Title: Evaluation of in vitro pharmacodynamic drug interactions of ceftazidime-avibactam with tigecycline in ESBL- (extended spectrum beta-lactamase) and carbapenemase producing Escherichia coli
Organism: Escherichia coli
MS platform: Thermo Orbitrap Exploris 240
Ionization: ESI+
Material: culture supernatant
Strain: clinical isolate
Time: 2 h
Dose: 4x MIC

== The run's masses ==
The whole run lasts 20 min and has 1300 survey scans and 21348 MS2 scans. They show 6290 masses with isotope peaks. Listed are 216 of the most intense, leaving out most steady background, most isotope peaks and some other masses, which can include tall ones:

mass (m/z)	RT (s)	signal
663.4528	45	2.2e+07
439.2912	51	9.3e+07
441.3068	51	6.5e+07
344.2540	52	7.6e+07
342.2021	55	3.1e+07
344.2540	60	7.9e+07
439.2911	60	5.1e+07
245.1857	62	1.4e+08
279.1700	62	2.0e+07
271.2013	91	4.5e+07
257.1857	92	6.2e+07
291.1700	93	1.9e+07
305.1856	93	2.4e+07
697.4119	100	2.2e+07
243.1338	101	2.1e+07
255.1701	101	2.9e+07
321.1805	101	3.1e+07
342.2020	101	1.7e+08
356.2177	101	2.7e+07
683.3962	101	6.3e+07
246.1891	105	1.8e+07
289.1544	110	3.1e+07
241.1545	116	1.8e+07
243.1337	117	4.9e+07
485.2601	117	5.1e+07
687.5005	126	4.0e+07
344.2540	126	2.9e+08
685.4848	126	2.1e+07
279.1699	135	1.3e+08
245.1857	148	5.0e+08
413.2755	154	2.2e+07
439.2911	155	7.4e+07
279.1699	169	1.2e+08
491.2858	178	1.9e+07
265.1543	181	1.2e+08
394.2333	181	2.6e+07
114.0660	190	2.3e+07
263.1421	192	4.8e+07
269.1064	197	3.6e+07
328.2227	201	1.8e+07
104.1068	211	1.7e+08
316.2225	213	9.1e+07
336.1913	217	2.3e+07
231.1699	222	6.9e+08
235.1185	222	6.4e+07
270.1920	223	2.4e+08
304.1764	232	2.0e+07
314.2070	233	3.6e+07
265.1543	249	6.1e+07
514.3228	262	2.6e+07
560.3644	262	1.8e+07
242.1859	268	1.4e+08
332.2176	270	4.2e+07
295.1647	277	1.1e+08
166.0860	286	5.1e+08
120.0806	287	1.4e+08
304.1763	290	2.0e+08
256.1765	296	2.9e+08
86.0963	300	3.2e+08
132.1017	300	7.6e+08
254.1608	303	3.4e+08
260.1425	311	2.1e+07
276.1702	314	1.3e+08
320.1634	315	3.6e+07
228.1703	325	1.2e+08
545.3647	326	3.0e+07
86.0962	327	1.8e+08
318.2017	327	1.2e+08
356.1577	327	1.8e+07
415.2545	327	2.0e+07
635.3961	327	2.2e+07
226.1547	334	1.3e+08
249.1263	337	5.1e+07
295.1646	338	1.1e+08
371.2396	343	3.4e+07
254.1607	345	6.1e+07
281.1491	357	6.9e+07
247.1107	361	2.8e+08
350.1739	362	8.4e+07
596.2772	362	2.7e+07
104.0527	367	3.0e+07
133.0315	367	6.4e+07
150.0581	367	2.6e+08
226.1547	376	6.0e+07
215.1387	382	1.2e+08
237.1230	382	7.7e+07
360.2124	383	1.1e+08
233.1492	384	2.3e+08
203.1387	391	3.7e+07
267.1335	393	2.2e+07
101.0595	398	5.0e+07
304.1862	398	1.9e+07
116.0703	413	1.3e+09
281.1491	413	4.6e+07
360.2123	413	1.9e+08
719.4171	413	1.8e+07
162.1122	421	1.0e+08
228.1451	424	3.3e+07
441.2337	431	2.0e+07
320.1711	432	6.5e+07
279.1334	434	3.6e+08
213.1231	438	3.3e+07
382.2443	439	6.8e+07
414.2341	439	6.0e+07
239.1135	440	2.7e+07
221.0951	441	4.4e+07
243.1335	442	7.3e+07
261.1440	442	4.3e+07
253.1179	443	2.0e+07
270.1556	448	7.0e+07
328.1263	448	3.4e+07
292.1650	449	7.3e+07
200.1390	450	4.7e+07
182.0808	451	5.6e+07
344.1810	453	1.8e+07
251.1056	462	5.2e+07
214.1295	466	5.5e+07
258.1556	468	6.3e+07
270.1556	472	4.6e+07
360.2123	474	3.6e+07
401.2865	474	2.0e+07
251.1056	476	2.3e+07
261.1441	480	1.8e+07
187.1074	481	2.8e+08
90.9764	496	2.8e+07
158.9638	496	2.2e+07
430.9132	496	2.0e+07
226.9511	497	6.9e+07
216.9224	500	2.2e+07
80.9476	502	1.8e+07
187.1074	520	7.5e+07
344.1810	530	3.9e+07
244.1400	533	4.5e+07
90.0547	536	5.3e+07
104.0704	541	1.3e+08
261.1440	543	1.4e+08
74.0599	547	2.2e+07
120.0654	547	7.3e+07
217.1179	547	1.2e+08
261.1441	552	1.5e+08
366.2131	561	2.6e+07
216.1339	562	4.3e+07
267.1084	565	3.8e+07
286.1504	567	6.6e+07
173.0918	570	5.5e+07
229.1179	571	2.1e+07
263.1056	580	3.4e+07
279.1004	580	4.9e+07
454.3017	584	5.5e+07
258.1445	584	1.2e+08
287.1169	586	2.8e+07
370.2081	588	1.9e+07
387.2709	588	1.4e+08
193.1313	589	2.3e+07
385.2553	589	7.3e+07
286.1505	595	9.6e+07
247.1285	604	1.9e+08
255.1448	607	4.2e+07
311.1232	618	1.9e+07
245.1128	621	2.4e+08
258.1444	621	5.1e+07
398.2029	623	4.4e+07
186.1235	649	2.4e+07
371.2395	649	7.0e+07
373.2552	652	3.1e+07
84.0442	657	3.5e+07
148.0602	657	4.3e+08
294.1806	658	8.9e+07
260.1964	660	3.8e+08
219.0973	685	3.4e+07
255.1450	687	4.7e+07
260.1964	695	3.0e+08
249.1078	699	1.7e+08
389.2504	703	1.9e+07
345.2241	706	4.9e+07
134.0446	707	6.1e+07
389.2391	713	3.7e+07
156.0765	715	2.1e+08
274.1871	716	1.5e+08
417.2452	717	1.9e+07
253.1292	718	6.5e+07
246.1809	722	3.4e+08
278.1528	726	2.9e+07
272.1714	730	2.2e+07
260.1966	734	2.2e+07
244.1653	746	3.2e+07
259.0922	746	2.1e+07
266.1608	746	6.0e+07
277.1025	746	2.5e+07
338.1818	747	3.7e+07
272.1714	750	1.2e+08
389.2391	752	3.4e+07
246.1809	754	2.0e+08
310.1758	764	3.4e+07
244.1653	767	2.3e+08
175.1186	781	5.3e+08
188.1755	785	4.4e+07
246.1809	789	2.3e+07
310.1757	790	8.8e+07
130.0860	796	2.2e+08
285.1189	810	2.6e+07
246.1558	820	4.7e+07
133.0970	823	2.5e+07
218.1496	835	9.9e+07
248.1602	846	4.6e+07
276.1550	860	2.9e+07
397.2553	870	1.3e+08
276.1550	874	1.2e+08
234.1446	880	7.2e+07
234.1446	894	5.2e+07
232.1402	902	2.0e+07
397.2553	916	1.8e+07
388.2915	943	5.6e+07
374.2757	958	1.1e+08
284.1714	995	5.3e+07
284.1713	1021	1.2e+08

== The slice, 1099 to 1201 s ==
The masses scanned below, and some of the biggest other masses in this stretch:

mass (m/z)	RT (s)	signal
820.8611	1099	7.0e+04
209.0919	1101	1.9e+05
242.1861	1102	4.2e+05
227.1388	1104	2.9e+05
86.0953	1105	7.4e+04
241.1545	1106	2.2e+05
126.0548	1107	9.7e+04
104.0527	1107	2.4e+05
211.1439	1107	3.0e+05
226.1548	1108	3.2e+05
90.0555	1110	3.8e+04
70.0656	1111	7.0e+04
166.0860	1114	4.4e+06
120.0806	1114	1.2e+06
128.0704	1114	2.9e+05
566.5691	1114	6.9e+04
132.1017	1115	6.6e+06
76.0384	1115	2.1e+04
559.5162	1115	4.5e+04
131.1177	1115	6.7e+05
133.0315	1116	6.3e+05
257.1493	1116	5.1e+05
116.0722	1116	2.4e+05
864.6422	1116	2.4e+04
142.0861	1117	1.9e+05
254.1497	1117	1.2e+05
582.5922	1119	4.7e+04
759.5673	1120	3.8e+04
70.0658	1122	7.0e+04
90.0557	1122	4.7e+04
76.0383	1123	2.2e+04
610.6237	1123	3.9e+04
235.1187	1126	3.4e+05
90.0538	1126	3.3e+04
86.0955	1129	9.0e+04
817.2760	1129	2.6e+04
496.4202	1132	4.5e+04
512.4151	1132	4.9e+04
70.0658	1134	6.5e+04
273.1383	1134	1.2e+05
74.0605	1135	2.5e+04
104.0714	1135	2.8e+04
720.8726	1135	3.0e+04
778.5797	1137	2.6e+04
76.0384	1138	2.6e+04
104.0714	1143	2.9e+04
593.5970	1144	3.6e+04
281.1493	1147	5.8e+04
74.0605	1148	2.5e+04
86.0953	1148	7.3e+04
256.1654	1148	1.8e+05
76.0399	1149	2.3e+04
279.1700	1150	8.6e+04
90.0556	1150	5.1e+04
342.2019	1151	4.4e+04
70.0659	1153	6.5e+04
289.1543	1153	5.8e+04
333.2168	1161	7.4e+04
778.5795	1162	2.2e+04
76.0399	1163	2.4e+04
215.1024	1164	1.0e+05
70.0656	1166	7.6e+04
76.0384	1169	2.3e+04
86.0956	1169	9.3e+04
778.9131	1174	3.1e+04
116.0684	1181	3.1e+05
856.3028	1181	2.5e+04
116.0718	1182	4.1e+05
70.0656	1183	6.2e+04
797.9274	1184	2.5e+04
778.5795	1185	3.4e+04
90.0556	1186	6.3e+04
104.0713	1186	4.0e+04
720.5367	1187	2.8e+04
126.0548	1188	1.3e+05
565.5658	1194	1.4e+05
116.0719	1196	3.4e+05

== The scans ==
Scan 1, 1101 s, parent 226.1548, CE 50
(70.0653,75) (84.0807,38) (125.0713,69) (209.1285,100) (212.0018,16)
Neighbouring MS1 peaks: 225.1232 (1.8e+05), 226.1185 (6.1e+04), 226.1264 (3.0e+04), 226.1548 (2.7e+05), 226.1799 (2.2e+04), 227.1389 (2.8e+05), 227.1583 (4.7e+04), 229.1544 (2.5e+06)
C11H20N3O2+; most likely C11H19N3O2 as [M+H]+. No structure assigned. Class: Carboxylic acids and derivatives.
Annotated peaks: m/z 209.1285 C11H17N2O2+ (NH3 lost) | m/z 125.0713 C6H9N2O+ | m/z 84.0807 C5H10N+ | m/z 70.0653 C4H8N+

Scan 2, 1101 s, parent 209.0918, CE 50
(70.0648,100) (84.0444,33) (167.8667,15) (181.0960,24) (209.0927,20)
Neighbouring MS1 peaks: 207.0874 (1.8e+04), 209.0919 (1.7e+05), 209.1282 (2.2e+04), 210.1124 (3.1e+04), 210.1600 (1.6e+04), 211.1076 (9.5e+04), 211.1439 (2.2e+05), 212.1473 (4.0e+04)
Ion formula C10H13N2O3+; adduct and structure open. Class: Carboxylic acids and derivatives.
Annotated peaks: m/z 209.0927 precursor | m/z 181.0960 C9H13N2O2+ (CO lost) | m/z 84.0444 C4H6NO+ | m/z 70.0648 C4H8N+
Chance of each structure: 0.21 1,7-diazatricyclo[7.3.0.03,7]dodecane-2,6,8-trione, O=C1C2CCC(=O)N2C(=O)C2CCCN12 as [M+H]+ | 0.10 Cyclo(Pro-Glu), O=C(O)CCC1NC(=O)C2CCCN2C1=O as [M+H-H2O]+ | 0.06 PyroGlu-Pro, O=C1CCC(C(=O)N2CCCC2C(=O)O)N1 as [M+H-H2O]+ | 0.63 something else

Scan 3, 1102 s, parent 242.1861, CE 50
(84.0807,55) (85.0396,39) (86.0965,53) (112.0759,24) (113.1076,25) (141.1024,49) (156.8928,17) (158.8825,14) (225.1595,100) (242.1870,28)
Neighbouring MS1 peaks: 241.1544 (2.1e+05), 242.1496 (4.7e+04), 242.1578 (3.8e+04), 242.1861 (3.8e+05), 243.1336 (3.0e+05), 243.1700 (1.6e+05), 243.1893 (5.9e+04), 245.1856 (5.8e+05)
C12H24N3O2+; most likely C12H23N3O2 as [M+H]+. No structure assigned.
Annotated peaks: m/z 242.1870 precursor | m/z 225.1595 C12H21N2O2+ (NH3 lost) | m/z 141.1024 C7H13N2O+ | m/z 113.1076 C6H13N2+ | m/z 112.0759 C6H10NO+ | m/z 86.0965 C5H12N+ | m/z 85.0396 C3H5N2O+ | m/z 84.0807 C5H10N+
Chance of each structure for C12H23N3O2 [M+H]+: 0.34 3-(4-aminobutyl)-6-(2-methylpropyl)piperazine-2,5-dione, CC(C)CC1NC(=O)C(CCCCN)NC1=O | 0.12 3-(4-aminobutyl)-6-[(2S)-butan-2-yl]piperazine-2,5-dione, CCC(C)C1NC(=O)C(CCCCN)NC1=O (in silico) | 0.54 something else

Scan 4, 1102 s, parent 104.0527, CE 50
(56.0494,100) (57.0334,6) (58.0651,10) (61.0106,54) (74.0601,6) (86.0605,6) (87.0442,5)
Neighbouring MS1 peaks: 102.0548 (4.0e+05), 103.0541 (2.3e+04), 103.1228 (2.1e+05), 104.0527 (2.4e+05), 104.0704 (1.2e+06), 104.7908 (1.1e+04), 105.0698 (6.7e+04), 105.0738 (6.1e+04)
Ion formula C4H10NS+; adduct and structure open. May be an in-source fragment.
Annotated peaks: m/z 61.0106 C2H5S+ (C2H5N lost) | m/z 58.0651 C3H8N+ (CH2S lost) | m/z 56.0494 C3H6N+ (CH4S lost)

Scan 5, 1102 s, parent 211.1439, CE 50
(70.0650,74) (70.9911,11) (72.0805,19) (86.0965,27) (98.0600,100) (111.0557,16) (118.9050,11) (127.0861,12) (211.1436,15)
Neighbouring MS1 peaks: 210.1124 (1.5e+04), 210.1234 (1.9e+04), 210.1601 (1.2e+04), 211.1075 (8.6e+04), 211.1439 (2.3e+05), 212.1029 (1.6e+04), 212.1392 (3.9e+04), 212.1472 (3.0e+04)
Ion formula C11H19N2O2+; adduct and structure open. Class: Carboxylic acids and derivatives.
Annotated peaks: m/z 211.1436 precursor | m/z 127.0861 C6H11N2O+ (C5H8O lost) | m/z 111.0557 C5H7N2O+ | m/z 98.0600 C5H8NO+ | m/z 86.0965 C5H12N+ | m/z 72.0805 C4H10N+ | m/z 70.0650 C4H8N+

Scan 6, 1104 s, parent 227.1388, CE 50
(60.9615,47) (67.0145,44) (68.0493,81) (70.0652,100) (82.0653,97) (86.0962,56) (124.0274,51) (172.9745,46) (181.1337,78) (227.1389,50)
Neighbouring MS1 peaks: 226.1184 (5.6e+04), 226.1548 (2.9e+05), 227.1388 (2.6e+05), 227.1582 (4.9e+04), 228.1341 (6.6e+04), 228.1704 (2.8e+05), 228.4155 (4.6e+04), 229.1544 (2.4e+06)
C11H19N2O3+; most likely C11H18N2O3 as [M+H]+. No structure assigned. Class: Carboxylic acids and derivatives.
Annotated peaks: m/z 227.1389 precursor | m/z 181.1337 C10H17N2O+ (CH2O2 lost) | m/z 124.0274 C5H4N2O2+• | m/z 86.0962 C5H12N+ | m/z 82.0653 C5H8N+ | m/z 70.0652 C4H8N+ | m/z 68.0493 C4H6N+

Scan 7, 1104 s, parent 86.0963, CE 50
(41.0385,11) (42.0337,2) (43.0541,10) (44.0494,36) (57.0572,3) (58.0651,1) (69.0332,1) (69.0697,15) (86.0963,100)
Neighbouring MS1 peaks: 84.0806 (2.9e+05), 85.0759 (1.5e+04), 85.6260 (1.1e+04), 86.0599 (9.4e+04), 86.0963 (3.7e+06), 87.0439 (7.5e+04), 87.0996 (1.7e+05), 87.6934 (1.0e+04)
Ion formula C5H12N+; adduct and structure open. May be an in-source fragment.
Annotated peaks: m/z 86.0963 precursor | m/z 69.0697 C5H9+ (NH3 lost) | m/z 44.0494 C2H6N+ (C3H6 lost) | m/z 43.0541 C3H7+ (C2H5N lost) | m/z 42.0337 C2H4N+ (C3H8 lost) | m/z 41.0385 C3H5+ (C2H7N lost)

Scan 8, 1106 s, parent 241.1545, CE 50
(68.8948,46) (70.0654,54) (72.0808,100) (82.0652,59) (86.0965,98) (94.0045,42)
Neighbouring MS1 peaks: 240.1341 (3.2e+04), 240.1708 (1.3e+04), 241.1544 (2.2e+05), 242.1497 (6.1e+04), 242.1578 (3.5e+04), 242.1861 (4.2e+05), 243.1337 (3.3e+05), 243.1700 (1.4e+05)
Ion formula C12H21N2O3+; adduct and structure open. Class: Carboxylic acids and derivatives.
Annotated peaks: m/z 86.0965 C5H12N+ | m/z 82.0652 C5H8N+ | m/z 72.0808 C4H10N+ | m/z 70.0654 C4H8N+

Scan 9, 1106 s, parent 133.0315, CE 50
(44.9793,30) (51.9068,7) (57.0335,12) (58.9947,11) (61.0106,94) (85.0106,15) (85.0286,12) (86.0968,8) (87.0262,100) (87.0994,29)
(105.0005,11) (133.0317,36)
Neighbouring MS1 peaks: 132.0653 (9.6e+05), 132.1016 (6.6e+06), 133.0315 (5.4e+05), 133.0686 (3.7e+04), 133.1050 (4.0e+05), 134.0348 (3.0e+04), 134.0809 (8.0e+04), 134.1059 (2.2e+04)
Ion formula C5H9O2S+; adduct and structure open.
Annotated peaks: m/z 133.0317 precursor | m/z 105.0005 C3H5O2S+ (C2H4 lost) | m/z 87.0262 C4H7S+ (CH2O2 lost) | m/z 85.0286 C4H5O2+ (CH4S lost) | m/z 85.0106 C4H5S+ (CH4O2 lost) | m/z 61.0106 C2H5S+ (C3H4O2 lost) | m/z 58.9947 C2H3S+ (C3H6O2 lost) | m/z 57.0335 C3H5O+ (C2H4OS lost) | m/z 44.9793 CHS+ (C4H8O2 lost)

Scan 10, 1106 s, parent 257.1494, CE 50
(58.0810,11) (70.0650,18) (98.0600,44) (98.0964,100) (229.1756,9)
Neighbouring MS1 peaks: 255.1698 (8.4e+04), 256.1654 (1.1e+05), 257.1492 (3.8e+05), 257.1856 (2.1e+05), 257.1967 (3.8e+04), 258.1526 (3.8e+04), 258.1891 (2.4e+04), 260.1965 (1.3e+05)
Ion formula C12H21N2O4+; adduct and structure open.
Annotated peaks: m/z 98.0964 C6H12N+ | m/z 98.0600 C5H8NO+ | m/z 70.0650 C4H8N+

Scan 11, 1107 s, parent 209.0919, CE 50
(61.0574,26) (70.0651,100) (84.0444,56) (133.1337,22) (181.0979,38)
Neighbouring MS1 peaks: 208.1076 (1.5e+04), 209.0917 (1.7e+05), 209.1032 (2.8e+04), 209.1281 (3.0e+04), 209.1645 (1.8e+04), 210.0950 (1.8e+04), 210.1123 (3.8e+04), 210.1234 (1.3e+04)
Ion formula C10H13N2O3+; adduct and structure open. Class: Carboxylic acids and derivatives.
Annotated peaks: m/z 181.0979 C9H13N2O2+ (CO lost) | m/z 84.0444 C4H6NO+ | m/z 70.0651 C4H8N+
Chance of each structure for C10H14N2O4 [M+H-H2O]+: 0.15 PyroGlu-Pro, O=C1CCC(C(=O)N2CCCC2C(=O)O)N1 | 0.85 something else

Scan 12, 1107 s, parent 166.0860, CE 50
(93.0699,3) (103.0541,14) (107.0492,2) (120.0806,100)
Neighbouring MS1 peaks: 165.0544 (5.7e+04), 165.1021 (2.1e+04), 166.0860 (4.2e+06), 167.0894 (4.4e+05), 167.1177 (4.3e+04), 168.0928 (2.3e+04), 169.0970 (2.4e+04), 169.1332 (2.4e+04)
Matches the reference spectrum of Phenylalanine. Formula C9H11NO2, ion [M+H]+, structure NC(Cc1ccccc1)C(=O)O. Belongs to Organic acids and derivatives / Carboxylic acids and derivatives.
Annotated peaks: m/z 120.0806 C8H10N+ (CH2O2 lost) | m/z 107.0492 C7H7O+ (C2H5NO lost) | m/z 103.0541 C8H7+ (CH5NO2 lost) | m/z 93.0699 C7H9+ (C2H3NO2 lost)

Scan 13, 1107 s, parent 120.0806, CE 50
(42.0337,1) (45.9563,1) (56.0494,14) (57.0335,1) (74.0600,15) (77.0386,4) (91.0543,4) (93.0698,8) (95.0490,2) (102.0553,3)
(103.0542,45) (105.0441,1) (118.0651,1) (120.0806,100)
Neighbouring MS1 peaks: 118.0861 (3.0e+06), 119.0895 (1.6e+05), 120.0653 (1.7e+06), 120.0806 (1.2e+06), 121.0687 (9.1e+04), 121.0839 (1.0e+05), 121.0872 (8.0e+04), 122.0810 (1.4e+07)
Ion formula C8H10N+; adduct and structure open. May be an in-source fragment.
Annotated peaks: m/z 120.0806 precursor | m/z 103.0542 C8H7+ (NH3 lost) | m/z 93.0698 C7H9+ (HCN lost) | m/z 91.0543 C7H7+ (CH3N lost) | m/z 77.0386 C6H5+ (C2H5N lost) | m/z 56.0494 C3H6N+ (C5H4 lost)

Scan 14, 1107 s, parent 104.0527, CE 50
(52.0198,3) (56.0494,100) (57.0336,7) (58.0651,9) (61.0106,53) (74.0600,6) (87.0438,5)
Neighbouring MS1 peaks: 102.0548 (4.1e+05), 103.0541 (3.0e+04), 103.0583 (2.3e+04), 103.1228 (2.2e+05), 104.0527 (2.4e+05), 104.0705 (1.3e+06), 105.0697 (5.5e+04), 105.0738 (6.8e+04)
Ion formula C4H10NS+; adduct and structure open. May be an in-source fragment.
Annotated peaks: m/z 61.0106 C2H5S+ (C2H5N lost) | m/z 58.0651 C3H8N+ (CH2S lost) | m/z 56.0494 C3H6N+ (CH4S lost)

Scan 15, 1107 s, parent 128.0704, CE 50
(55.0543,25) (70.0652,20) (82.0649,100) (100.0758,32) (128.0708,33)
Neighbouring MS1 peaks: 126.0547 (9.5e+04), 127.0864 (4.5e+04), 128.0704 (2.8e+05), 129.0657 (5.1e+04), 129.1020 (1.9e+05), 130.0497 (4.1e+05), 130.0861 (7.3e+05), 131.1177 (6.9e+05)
Ion formula C6H10NO2+; adduct and structure open.
Annotated peaks: m/z 128.0708 precursor | m/z 100.0758 C5H10NO+ (CO lost) | m/z 82.0649 C5H8N+ (CH2O2 lost) | m/z 70.0652 C4H8N+ (C2H2O2 lost) | m/z 55.0543 C4H7+ (C2H3NO2 lost)
Chance of each structure: 0.31 O=C(O)C1=NCCCC1 as [M+H]+ | 0.07 Isoguvacine, O=C(O)C1=CCNCC1 as [M+H]+ | 0.04 O=C(O)C1CCC(O)CN1 as [M+H-H2O]+ | 0.04 4-Methylene-proline, C=C1CNC(C(=O)O)C1 as [M+H]+ | 0.54 something else

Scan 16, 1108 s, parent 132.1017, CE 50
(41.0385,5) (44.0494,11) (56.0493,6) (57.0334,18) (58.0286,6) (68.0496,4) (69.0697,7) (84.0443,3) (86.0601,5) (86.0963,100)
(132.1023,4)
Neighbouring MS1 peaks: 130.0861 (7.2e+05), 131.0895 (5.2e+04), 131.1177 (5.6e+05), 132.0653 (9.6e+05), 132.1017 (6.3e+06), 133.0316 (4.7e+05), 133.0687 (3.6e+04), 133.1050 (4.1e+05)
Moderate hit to Leucine, CC(C)CC(N)C(=O)O; C6H13NO2 as [M+H]+. The formula is firmer than the structure. Ambiguous: Norleucine (CCCCC(N)C(=O)O) fits too. Compound class: Carboxylic acids and derivatives.
Annotated peaks: m/z 132.1023 precursor | m/z 86.0963 C5H12N+ (CH2O2 lost) | m/z 69.0697 C5H9+ (CH5NO2 lost) | m/z 44.0494 C2H6N+ (C4H8O2 lost) | m/z 41.0385 C3H5+ (C3H9NO2 lost)

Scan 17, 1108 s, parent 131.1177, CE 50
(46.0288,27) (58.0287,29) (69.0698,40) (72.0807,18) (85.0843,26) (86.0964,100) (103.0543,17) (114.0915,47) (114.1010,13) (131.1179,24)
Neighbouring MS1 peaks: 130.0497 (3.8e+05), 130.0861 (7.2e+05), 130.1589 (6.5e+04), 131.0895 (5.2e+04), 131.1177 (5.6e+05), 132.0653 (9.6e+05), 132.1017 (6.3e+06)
C6H15N2O+; most likely C6H14N2O as [M+H]+. No structure assigned. Class: Carboxylic acids and derivatives.
Annotated peaks: m/z 131.1179 precursor | m/z 114.0915 C6H12NO+ (NH3 lost) | m/z 86.0964 C5H12N+ (CH3NO lost) | m/z 72.0807 C4H10N+ (C2H5NO lost) | m/z 69.0698 C5H9+ (CH6N2O lost) | m/z 58.0287 C2H4NO+ (C4H11N lost) | m/z 46.0288 CH4NO+ (C5H11N lost)
Chance of each structure for C6H14N2O [M+H]+: 0.45 N-(5-aminopentyl)formamide, NCCCCCNC=O | 0.55 something else

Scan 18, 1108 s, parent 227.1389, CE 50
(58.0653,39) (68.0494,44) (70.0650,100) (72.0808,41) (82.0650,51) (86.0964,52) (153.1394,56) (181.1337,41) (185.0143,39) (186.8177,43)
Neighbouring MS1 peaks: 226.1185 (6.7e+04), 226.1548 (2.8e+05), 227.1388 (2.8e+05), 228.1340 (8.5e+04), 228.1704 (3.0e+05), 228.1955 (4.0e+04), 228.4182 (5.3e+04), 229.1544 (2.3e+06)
C11H19N2O3+; most likely C11H18N2O3 as [M+H]+. No structure assigned. Class: Carboxylic acids and derivatives.
Annotated peaks: m/z 181.1337 C10H17N2O+ (CH2O2 lost) | m/z 153.1394 C9H17N2+ (C2H2O3 lost) | m/z 86.0964 C5H12N+ | m/z 82.0650 C5H8N+ | m/z 72.0808 C4H10N+ | m/z 70.0650 C4H8N+ | m/z 68.0494 C4H6N+ | m/z 58.0653 C3H8N+
Chance of each structure for C11H18N2O3 [M+H]+: 0.12 cyclo(L-Leu-L-4-Hyp), CC(C)CC1NC(=O)C2CC(O)CN2C1=O | 0.10 CC(C)CC1NC(=O)C2C(O)CCN2C1=O | 0.07 CCC(C)C1NC(=O)C2C(O)CCN2C1=O | 0.04 CCC(C)C1NC(=O)C2CCC(O)N2C1=O | 0.04 Staphyloamide A, CCC(C)C1NC(=O)C2(O)CCCN2C1=O | 0.63 something else

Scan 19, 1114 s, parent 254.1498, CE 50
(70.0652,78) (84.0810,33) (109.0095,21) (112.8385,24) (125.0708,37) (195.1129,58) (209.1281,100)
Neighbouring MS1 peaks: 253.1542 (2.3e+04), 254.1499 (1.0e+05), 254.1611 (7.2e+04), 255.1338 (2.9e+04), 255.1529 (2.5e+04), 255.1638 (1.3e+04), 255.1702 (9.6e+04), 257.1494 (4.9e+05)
Ion formula C12H20N3O3+; adduct and structure open. Class: Carboxylic acids and derivatives.
Annotated peaks: m/z 209.1281 C11H17N2O2+ (CH3NO lost) | m/z 195.1129 C10H15N2O2+ (C2H5NO lost) | m/z 125.0708 C6H9N2O+ | m/z 84.0810 C5H10N+ | m/z 70.0652 C4H8N+

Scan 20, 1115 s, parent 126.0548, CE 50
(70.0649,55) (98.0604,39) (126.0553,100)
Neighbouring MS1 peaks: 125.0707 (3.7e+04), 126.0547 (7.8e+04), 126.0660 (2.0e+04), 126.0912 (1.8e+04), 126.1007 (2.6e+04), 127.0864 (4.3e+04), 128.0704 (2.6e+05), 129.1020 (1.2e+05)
Ion formula C6H8NO2+; adduct and structure open.
Annotated peaks: m/z 126.0553 precursor | m/z 98.0604 C5H8NO+ (CO lost) | m/z 70.0649 C4H8N+ (C2O2 lost)

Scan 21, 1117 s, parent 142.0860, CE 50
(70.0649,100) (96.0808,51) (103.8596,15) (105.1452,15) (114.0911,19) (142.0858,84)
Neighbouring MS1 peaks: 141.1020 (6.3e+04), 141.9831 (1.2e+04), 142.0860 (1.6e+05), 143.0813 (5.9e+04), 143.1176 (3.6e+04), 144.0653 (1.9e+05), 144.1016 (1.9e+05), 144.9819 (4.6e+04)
Ion formula C7H12NO2+; adduct and structure open.
Annotated peaks: m/z 142.0858 precursor | m/z 114.0911 C6H12NO+ (CO lost) | m/z 96.0808 C6H10N+ (CH2O2 lost) | m/z 70.0649 C4H8N+ (C3H4O2 lost)
Chance of each structure for C7H11NO2 [M+H]+: 0.18 CC1OC(=O)C2CCCN12 | 0.82 something else

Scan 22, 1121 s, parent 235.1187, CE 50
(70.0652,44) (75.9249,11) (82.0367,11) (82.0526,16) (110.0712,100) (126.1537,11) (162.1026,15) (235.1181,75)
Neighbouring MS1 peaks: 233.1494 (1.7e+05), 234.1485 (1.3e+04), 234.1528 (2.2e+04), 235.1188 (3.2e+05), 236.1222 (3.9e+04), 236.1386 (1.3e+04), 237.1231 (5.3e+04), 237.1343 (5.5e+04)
Ion formula C11H15N4O2+; adduct and structure open. Class: Carboxylic acids and derivatives.
Annotated peaks: m/z 235.1181 precursor | m/z 162.1026 C9H12N3+ (C2H3NO2 lost) | m/z 110.0712 C5H8N3+ | m/z 70.0652 C4H8N+

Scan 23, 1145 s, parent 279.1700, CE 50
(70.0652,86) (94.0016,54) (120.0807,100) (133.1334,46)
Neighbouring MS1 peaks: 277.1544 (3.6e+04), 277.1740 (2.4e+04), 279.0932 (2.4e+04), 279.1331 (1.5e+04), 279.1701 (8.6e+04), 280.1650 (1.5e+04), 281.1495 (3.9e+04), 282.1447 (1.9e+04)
Ion formula C15H23N2O3+; adduct and structure open.
Annotated peaks: m/z 133.1334 C6H17N2O+ | m/z 120.0807 C8H10N+ | m/z 70.0652 C4H8N+

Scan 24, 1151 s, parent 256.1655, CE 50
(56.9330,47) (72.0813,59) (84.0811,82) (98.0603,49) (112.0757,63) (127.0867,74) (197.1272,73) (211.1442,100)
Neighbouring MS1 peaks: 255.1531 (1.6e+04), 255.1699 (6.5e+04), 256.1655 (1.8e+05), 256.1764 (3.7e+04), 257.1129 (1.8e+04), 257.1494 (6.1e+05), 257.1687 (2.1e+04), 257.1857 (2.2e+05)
Ion formula C12H22N3O3+; adduct and structure open. Class: Carboxylic acids and derivatives.
Annotated peaks: m/z 211.1442 C11H19N2O2+ (CH3NO lost) | m/z 127.0867 C6H11N2O+ | m/z 112.0757 C6H10NO+ | m/z 98.0603 C5H8NO+ | m/z 84.0811 C5H10N+ | m/z 72.0813 C4H10N+

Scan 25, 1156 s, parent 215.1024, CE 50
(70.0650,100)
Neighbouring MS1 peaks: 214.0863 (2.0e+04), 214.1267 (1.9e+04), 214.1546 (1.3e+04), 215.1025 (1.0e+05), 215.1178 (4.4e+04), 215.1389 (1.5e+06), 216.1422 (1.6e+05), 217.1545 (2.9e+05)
Ion formula C9H15N2O4+; adduct and structure open.
Annotated peaks: m/z 70.0650 C4H8N+

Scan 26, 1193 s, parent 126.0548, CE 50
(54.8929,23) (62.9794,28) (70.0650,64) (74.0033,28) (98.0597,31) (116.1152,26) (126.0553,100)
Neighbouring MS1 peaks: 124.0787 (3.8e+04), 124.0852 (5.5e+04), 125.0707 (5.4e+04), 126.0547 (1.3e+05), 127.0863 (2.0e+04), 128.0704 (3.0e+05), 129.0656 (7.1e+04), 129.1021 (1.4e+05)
Ion formula C6H8NO2+; adduct and structure open.
Annotated peaks: m/z 126.0553 precursor | m/z 98.0597 C5H8NO+ (CO lost) | m/z 70.0650 C4H8N+ (C2O2 lost)

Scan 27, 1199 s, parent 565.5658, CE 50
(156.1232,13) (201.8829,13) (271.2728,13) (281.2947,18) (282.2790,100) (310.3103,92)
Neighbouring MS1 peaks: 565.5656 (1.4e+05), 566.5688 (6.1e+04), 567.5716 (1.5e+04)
C36H73N2O2+; most likely C36H72N2O2 as [M+H]+. No structure assigned.
Annotated peaks: m/z 310.3103 C20H40NO+ | m/z 282.2790 C18H36NO+ | m/z 281.2947 C18H37N2+
Chance of each structure for C36H72N2O2 [M+H]+: 0.54 N-[2-(hexadecanoylamino)ethyl]octadecanamide, CCCCCCCCCCCCCCCCCC(=O)NCCNC(=O)CCCCCCCCCCCCCCC | 0.46 something else

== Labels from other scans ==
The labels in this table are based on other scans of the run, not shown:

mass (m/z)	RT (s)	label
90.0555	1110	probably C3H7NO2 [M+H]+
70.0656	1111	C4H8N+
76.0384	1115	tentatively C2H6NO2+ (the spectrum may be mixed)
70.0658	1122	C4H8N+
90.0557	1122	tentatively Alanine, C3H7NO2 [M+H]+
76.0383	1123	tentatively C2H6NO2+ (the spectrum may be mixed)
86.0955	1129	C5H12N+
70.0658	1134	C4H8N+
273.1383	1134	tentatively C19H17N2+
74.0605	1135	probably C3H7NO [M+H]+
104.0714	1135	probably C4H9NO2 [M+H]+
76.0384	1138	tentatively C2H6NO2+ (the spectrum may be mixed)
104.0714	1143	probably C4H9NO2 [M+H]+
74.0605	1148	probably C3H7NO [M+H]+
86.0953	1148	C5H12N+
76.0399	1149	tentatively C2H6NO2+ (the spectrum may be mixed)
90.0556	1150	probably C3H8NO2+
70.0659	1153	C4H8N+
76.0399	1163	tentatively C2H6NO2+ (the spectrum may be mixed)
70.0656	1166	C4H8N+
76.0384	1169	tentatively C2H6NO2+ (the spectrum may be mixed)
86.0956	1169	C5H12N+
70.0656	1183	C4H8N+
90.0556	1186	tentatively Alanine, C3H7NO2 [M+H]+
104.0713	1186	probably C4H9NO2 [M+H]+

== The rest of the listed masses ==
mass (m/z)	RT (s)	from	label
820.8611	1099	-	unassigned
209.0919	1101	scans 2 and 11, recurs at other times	C10H13N2O3+ (perhaps background, or a peak's tail)
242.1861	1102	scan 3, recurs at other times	probably C12H23N3O2 [M+H]+ (perhaps background, or a peak's tail)
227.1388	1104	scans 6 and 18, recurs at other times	probably C11H18N2O3 [M+H]+ (perhaps background, or a peak's tail)
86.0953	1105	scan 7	C5H12N+
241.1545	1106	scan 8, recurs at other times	C12H21N2O3+ (perhaps background, or a peak's tail)
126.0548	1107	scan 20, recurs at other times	C6H8NO2+ (perhaps background, or a peak's tail)
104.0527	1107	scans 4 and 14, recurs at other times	C4H10NS+ (perhaps background, or a peak's tail)
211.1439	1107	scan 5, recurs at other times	C11H19N2O2+ (perhaps background, or a peak's tail)
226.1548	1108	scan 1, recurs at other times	probably C11H19N3O2 [M+H]+ (perhaps background, or a peak's tail)
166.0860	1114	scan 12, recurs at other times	putatively Phenylalanine, C9H11NO2 [M+H]+ (perhaps background, or a peak's tail)
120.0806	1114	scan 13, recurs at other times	C8H10N+ (perhaps background, or a peak's tail)
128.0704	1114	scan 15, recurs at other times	C6H10NO2+ (perhaps background, or a peak's tail)
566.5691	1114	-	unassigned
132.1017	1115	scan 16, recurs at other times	tentatively Leucine or an isomer, C6H13NO2 [M+H]+ (perhaps background, or a peak's tail)
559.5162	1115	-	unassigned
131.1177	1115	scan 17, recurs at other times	probably C6H14N2O [M+H]+ (perhaps background, or a peak's tail)
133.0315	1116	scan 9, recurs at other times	C5H9O2S+ (perhaps background, or a peak's tail)
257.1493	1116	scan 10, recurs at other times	C12H21N2O4+ (perhaps background, or a peak's tail)
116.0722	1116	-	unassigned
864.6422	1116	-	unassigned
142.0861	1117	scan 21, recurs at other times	C7H12NO2+ (perhaps background, or a peak's tail)
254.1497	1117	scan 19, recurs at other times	C12H20N3O3+ (perhaps background, or a peak's tail)
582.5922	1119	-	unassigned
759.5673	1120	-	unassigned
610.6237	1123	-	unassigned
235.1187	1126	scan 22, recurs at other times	C11H15N4O2+ (perhaps background, or a peak's tail)
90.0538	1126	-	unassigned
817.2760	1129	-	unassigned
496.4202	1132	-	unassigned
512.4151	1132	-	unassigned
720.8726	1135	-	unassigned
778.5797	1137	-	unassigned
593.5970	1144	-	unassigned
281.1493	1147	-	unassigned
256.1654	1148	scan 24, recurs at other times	C12H22N3O3+ (perhaps background, or a peak's tail)
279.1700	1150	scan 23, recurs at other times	C15H23N2O3+ (perhaps background, or a peak's tail)
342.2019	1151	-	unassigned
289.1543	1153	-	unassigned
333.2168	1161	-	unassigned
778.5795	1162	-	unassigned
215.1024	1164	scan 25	C9H15N2O4+
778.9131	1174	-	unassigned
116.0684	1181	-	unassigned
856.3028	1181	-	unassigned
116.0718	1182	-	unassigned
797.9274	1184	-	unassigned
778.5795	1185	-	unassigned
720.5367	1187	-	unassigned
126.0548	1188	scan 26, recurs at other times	C6H8NO2+ (perhaps background, or a peak's tail)
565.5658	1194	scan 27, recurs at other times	probably C36H72N2O2 [M+H]+ (perhaps background, or a peak's tail)
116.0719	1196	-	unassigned